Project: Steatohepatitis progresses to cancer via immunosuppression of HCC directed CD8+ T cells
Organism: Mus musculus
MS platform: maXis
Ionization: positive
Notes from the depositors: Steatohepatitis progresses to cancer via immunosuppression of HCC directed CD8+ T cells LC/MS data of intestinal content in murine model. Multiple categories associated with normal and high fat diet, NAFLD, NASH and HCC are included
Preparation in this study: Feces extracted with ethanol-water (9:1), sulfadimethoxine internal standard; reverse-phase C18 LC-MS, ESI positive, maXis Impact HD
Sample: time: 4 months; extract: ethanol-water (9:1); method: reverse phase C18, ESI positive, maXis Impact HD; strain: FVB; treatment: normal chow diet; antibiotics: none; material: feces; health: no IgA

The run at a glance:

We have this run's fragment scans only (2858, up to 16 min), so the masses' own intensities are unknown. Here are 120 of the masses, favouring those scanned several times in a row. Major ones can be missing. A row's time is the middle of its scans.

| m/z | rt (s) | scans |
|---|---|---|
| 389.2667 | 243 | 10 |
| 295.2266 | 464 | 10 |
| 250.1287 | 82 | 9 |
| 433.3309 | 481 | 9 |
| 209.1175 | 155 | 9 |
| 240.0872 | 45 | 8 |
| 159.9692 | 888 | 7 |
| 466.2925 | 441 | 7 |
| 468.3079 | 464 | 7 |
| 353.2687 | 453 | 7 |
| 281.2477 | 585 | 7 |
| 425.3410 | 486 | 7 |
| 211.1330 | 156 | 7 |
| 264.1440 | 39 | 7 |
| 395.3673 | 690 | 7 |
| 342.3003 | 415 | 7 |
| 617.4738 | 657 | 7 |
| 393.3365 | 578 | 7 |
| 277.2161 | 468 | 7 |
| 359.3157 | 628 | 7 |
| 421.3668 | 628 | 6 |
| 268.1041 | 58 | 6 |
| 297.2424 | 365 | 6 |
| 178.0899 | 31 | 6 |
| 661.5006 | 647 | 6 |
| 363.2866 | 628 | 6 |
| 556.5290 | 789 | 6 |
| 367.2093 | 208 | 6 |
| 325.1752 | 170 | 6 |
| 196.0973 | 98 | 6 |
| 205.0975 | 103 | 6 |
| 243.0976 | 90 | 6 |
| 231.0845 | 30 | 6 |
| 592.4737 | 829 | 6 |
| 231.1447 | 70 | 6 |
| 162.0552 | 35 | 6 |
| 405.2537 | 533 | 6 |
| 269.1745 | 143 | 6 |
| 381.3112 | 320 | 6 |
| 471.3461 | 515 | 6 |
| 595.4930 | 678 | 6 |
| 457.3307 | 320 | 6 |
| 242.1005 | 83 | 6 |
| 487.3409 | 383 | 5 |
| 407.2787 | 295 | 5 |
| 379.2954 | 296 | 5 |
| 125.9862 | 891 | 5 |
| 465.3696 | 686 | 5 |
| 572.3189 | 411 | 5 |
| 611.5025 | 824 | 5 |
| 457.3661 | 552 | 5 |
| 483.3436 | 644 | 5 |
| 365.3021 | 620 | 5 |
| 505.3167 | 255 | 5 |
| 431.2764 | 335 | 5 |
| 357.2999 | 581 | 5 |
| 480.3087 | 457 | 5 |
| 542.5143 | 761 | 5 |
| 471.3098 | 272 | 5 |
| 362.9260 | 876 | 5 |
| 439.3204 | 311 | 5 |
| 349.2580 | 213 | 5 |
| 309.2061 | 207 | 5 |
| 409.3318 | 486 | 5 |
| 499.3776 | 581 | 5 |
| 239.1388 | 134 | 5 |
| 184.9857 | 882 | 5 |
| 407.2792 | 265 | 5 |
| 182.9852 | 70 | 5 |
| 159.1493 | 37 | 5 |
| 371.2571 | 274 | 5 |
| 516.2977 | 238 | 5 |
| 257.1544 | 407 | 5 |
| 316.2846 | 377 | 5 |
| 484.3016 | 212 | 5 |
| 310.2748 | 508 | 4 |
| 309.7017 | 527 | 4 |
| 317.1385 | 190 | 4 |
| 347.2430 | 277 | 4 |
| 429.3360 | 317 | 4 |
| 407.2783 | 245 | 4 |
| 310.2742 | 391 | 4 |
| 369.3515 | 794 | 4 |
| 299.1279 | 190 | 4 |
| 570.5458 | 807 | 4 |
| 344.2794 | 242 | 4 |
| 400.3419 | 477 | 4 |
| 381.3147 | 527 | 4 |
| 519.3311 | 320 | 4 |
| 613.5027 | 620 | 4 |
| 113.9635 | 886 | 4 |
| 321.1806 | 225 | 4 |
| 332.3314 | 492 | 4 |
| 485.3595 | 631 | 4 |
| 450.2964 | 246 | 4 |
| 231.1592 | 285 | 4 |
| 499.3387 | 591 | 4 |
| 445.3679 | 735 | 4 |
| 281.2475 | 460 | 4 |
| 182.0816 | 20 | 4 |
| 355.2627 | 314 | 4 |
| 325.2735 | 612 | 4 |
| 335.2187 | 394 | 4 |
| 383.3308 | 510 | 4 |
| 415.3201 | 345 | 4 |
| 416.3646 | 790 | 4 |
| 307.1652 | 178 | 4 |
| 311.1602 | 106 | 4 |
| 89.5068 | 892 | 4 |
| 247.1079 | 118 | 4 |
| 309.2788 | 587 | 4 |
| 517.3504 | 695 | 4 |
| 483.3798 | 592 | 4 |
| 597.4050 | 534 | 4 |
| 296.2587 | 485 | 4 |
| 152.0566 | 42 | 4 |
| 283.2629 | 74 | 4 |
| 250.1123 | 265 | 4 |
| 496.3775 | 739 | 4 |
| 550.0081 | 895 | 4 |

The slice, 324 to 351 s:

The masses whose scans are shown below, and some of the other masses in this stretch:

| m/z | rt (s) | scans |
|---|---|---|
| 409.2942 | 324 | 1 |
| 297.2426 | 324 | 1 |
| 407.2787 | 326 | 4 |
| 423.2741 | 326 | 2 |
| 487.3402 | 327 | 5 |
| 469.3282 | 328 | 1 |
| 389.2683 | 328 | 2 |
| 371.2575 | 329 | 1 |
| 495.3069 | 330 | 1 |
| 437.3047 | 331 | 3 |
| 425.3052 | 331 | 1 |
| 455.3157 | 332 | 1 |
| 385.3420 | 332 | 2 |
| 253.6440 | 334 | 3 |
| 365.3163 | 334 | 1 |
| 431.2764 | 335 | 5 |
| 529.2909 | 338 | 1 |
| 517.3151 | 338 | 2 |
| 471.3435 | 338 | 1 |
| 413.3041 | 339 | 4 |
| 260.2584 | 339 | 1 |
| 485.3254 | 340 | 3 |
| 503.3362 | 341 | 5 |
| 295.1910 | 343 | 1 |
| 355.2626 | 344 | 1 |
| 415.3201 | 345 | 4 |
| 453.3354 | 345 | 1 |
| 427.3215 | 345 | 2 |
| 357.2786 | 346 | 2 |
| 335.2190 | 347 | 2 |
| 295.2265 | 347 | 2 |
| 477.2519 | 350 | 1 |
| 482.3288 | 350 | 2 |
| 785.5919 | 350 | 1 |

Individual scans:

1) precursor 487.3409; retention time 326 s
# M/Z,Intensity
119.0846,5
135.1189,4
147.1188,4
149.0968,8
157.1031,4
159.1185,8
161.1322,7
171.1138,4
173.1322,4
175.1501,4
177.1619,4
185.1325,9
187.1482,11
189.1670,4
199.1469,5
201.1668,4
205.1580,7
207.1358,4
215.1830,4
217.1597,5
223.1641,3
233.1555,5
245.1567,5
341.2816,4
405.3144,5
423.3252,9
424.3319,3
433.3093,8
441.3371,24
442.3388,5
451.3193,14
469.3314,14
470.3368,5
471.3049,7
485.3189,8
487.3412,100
The ion is C30H47O5+. (p = 1.00). Class: Prenol lipids.
Peak assignments:
  119.0846: C9H11+
  149.0968: C10H13O+
  161.1322: C12H17+
  173.1322: C13H17+
  185.1325: C14H17+
  187.1482: C14H19+
  205.1580: C14H21O+
  217.1597: C15H21O+
  405.3144: C29H41O+
  423.3252: C29H43O2+ (CH2O2 + H2O lost)
  424.3319: C29H44O2+•
  433.3093: C30H41O2+ (3 H2O lost)
  441.3371: C29H45O3+ (CH2O2 lost)
  451.3193: C30H43O3+ (2 H2O lost)
  469.3314: C30H45O4+ (H2O lost)
  487.3412: C30H47O5+ (precursor)

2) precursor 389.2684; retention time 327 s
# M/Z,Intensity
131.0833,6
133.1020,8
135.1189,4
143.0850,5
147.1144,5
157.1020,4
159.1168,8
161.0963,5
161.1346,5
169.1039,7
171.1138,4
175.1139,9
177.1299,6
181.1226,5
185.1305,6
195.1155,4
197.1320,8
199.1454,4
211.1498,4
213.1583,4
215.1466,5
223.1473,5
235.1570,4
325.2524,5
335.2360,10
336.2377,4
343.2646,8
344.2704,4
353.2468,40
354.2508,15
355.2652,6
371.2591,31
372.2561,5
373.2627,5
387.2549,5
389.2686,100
The ion is C24H37O4+. (p = 1.00).
Ranked candidates:
  CC(CCC(=O)O)C1CCC2C3C(O)C(O)C4CC(O)CCC4(C)C3CC(O)C12C as [M+H-2H2O]+, p=10%
  3,12-Diketocholanic acid, CC(CCC(=O)O)C1CCC2C3CCC4CC(=O)CCC4(C)C3CC(=O)C12C as [M+H]+, p=8%
  3,11-Dioxo-5beta-cholan-24-oic Acid, CC(CCC(=O)O)C1CCC2C3CCC4CC(=O)CCC4(C)C3C(=O)CC12C as [M+H]+, p=4%
  something else, p=78%
Peak assignments:
  133.1020: C10H13+
  143.0850: C11H11+
  157.1020: C12H13+
  159.1168: C12H15+
  161.0963: C11H13O+
  181.1226: C11H17O2+
  197.1320: C15H17+
  325.2524: C23H33O+ (CH2O2 + H2O lost)
  335.2360: C24H31O+ (3 H2O lost)
  343.2646: C23H35O2+ (CH2O2 lost)
  353.2468: C24H33O2+ (2 H2O lost)
  371.2591: C24H35O3+ (H2O lost)
  389.2686: C24H37O4+ (precursor)

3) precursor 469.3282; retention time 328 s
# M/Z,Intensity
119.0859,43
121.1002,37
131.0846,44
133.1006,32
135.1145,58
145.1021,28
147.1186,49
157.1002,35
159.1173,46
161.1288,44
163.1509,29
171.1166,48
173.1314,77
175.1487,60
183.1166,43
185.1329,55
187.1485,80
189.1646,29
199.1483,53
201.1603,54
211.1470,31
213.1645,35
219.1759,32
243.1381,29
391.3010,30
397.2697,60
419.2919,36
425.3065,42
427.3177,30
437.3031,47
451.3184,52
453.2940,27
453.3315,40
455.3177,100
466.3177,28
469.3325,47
Mass differences fit H2O to 451.3184, CH4O to 437.3031, C2H2O to 427.3177. By mass alone: 171.1166 C13H15+, 161.1288 C7H17N2O2+, 159.1173 C12H15+, 133.1006 C10H13+, 119.0859 C9H11+. No formula scored well. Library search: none.

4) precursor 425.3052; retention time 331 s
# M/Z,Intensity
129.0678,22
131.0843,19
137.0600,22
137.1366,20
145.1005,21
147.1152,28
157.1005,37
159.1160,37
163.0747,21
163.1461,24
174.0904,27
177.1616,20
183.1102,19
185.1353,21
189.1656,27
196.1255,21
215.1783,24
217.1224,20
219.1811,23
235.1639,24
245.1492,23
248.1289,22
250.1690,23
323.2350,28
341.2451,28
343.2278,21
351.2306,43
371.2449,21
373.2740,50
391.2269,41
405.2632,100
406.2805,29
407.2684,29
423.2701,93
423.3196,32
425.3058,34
Tentative composition C28H41O3+. Some main peaks are unassigned, so the spectrum may be mixed.

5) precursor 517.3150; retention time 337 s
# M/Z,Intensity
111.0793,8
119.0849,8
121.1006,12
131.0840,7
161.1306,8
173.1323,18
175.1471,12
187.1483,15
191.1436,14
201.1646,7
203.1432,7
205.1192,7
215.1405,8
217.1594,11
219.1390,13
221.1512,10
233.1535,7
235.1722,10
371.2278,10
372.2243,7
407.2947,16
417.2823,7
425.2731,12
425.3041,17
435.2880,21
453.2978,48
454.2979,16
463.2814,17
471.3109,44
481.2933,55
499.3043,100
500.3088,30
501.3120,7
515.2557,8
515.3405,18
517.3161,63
Likely formula C30H44O7 ([M+H]+, ion C30H45O7+). (p = 0.91).
Peak assignments:
  119.0849: C9H11+
  121.1006: C9H13+
  173.1323: C13H17+
  187.1483: C14H19+
  191.1436: C13H19O+
  201.1646: C15H21+
  203.1432: C14H19O+
  217.1594: C15H21O+
  233.1535: C15H21O2+
  407.2947: C28H39O2+
  425.3041: C28H41O3+ (C2H4O4 lost)
  435.2880: C29H39O3+
  471.3109: C29H43O5+ (CH2O2 lost)
  481.2933: C30H41O5+ (2 H2O lost)
  499.3043: C30H43O6+ (H2O lost)
  517.3161: C30H45O7+ (precursor)

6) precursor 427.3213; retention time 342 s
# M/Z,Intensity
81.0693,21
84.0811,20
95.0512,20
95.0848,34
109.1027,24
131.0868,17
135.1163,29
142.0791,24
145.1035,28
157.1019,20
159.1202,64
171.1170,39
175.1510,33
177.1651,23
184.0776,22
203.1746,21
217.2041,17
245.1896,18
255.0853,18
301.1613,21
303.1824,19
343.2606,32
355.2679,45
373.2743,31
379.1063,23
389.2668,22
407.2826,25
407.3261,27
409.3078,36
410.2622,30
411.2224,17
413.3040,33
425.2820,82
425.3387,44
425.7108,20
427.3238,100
By mass alone: 171.1170 C13H15+, 135.1163 C10H15+, 95.0848 C7H11+, 84.0811 C5H10N+, 81.0693 C6H9+. Commonly read as 84.0811 (lysine or pipecolate immonium), though other structures fit. No formula scored well. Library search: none.

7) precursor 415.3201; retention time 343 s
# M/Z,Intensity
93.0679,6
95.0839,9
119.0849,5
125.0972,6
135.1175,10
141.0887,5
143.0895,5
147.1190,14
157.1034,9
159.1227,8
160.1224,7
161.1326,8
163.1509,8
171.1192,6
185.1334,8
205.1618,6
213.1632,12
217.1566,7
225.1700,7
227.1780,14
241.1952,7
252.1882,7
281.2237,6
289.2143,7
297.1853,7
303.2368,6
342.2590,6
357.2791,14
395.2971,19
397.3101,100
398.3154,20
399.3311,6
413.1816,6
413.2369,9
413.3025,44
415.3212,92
The ion is C27H43O3+. (p = 1.00).
Peak assignments:
  119.0849: C9H11+
  135.1175: C10H15+
  161.1326: C12H17+
  185.1334: C14H17+
  213.1632: C16H21+
  241.1952: C18H25+
  357.2791: C24H37O2+ (C3H6O lost)
  397.3101: C27H41O2+ (H2O lost)
  415.3212: C27H43O3+ (precursor)

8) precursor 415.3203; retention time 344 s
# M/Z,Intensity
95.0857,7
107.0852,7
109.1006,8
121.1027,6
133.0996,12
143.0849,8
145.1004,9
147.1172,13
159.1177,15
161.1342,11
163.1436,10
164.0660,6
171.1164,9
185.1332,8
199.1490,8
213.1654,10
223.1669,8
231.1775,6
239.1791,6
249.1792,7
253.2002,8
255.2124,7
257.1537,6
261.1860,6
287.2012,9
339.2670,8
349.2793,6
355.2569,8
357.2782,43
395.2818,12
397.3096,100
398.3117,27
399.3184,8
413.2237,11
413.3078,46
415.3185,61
The ion is C27H43O3+. (p = 1.00). Class: Steroids and steroid derivatives.
Peak assignments:
  95.0857: C7H11+
  107.0852: C8H11+
  109.1006: C8H13+
  143.0849: C11H11+
  145.1004: C11H13+
  147.1172: C11H15+
  159.1177: C12H15+
  171.1164: C13H15+
  185.1332: C14H17+
  199.1490: C15H19+
  239.1791: C18H23+
  257.1537: C17H21O2+
  261.1860: C17H25O2+
  287.2012: C19H27O2+
  339.2670: C24H35O+ (C3H8O2 lost)
  357.2782: C24H37O2+ (C3H6O lost)
  397.3096: C27H41O2+ (H2O lost)
  415.3185: C27H43O3+ (precursor)

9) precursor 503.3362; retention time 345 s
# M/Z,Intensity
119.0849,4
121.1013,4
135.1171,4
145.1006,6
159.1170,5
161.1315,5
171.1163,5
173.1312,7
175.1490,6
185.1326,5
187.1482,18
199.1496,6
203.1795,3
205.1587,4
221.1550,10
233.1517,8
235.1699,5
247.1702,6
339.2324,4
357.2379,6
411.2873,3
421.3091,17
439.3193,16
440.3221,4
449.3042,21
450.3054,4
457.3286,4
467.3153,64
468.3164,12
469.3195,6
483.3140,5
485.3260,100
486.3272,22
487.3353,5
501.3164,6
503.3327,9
Likely formula C30H46O6 ([M+H]+, ion C30H47O6+). (p = 0.89). Class: Prenol lipids.
Peak assignments:
  135.1171: C10H15+
  145.1006: C11H13+
  159.1170: C12H15+
  161.1315: C12H17+
  171.1163: C13H15+
  175.1490: C13H19+
  185.1326: C14H17+
  187.1482: C14H19+
  235.1699: C15H23O2+
  247.1702: C16H23O2+
  421.3091: C29H41O2+
  439.3193: C29H43O3+ (CH2O2 + H2O lost)
  449.3042: C30H41O3+ (3 H2O lost)
  467.3153: C30H43O4+ (2 H2O lost)
  485.3260: C30H45O5+ (H2O lost)
  503.3327: C30H47O6+ (precursor)

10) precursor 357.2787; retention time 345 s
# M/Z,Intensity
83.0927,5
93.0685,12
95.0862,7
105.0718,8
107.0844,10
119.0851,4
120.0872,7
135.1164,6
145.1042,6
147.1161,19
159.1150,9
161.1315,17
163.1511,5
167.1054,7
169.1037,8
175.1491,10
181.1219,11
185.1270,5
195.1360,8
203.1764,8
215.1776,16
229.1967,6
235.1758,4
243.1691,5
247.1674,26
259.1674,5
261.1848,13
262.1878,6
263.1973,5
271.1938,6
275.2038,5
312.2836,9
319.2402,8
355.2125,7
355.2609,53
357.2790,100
The ion is C24H37O2+.

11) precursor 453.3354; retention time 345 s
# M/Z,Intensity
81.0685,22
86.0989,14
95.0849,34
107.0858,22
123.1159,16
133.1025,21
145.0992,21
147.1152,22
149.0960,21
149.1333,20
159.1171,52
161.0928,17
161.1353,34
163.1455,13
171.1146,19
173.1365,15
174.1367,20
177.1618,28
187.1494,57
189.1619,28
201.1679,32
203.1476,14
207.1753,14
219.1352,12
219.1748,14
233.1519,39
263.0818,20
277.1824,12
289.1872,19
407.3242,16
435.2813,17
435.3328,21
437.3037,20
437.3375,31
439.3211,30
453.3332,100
By mass alone: 159.1171 C12H15+, 149.0960 C10H13O+, 107.0858 C8H11+, 95.0849 C7H11+. No formula scored well. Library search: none.

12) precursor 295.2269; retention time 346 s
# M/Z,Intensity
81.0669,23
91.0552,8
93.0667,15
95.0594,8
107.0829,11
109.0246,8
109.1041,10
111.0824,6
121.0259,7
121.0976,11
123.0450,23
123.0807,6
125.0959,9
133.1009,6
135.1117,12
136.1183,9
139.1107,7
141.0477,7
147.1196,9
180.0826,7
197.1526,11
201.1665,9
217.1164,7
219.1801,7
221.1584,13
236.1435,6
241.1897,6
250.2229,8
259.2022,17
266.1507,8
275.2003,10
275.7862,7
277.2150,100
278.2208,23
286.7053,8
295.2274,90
The ion is C18H31O3+.

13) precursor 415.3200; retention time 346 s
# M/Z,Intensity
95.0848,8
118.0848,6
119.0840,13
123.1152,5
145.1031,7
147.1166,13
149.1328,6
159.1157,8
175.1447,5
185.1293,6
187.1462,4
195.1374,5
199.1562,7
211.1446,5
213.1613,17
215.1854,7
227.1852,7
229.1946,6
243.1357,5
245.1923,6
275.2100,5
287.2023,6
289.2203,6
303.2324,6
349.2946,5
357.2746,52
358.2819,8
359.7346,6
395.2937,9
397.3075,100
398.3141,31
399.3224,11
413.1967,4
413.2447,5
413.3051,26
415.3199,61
Likely formula C27H42O3 ([M+H]+, ion C27H43O3+).

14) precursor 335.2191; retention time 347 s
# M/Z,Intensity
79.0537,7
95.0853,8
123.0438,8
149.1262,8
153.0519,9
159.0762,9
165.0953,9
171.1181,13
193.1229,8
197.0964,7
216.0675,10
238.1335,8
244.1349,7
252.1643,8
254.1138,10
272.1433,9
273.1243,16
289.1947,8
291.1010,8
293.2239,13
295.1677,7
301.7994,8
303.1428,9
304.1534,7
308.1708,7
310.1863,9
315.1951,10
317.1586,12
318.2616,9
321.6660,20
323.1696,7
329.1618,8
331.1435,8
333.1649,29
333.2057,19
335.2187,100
Tentative composition C18H32NaO4+. A better scan would help confirm this.

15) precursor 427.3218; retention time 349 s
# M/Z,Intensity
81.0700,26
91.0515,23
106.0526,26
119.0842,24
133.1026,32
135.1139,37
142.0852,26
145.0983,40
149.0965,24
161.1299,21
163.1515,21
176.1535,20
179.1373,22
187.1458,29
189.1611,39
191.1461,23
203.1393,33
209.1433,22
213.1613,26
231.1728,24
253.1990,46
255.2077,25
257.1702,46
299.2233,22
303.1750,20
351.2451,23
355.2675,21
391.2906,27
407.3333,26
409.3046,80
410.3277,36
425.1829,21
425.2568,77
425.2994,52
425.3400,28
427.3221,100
Tentative composition C28H43O3+. May be an in-source fragment. Some main peaks are unassigned, so the spectrum may be mixed.

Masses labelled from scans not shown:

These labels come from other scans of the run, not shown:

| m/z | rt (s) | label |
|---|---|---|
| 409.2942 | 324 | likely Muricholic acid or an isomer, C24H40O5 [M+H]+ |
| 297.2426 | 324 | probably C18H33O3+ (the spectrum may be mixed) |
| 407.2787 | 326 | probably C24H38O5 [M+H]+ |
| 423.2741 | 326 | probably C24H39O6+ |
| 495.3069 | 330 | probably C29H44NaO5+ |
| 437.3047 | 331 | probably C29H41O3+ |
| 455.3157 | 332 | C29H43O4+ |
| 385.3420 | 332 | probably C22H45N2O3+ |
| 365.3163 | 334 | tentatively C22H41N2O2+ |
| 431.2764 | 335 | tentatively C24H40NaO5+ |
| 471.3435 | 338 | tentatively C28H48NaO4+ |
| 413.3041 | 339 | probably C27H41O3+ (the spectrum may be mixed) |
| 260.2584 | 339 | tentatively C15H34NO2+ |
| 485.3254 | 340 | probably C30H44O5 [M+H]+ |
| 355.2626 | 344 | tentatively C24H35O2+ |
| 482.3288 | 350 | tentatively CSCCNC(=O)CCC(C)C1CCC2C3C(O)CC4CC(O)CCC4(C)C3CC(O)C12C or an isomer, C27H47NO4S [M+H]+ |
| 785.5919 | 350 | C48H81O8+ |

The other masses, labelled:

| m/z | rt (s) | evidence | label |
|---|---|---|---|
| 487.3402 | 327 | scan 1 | C30H47O5+ |
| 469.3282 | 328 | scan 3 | no label |
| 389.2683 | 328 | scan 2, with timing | probably [M+H-H2O]+ of the molecule that gives 407.2787 (C24H38O5) |
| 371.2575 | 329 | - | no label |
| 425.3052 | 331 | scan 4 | tentatively C28H41O3+ (the spectrum may be mixed) |
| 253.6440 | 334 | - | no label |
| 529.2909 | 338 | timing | probably [M+2Na-H]+ of the molecule that gives 485.3254 (C30H44O5) |
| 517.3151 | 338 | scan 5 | probably C30H44O7 [M+H]+ |
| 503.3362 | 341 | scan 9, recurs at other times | probably C30H46O6 [M+H]+ (perhaps background, or a peak's tail) |
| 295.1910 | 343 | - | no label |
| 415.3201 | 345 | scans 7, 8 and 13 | probably C27H42O3 [M+H]+ |
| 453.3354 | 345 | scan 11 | no label |
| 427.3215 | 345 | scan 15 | tentatively C28H43O3+ (the spectrum may be mixed) |
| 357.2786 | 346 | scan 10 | probably C24H37O2+ |
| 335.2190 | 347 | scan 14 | tentatively C18H32NaO4+ |
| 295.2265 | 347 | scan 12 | probably C18H31O3+ |
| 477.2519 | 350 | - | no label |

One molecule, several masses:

- At 326 s, 2 masses probably come from one molecule, C24H38O5: 407.2787 [M+H]+ and 389.2683 [M+H-H2O]+.
- At 340 s, 2 masses probably come from one molecule, C30H44O5: 485.3254 [M+H]+ and 529.2909 [M+2Na-H]+.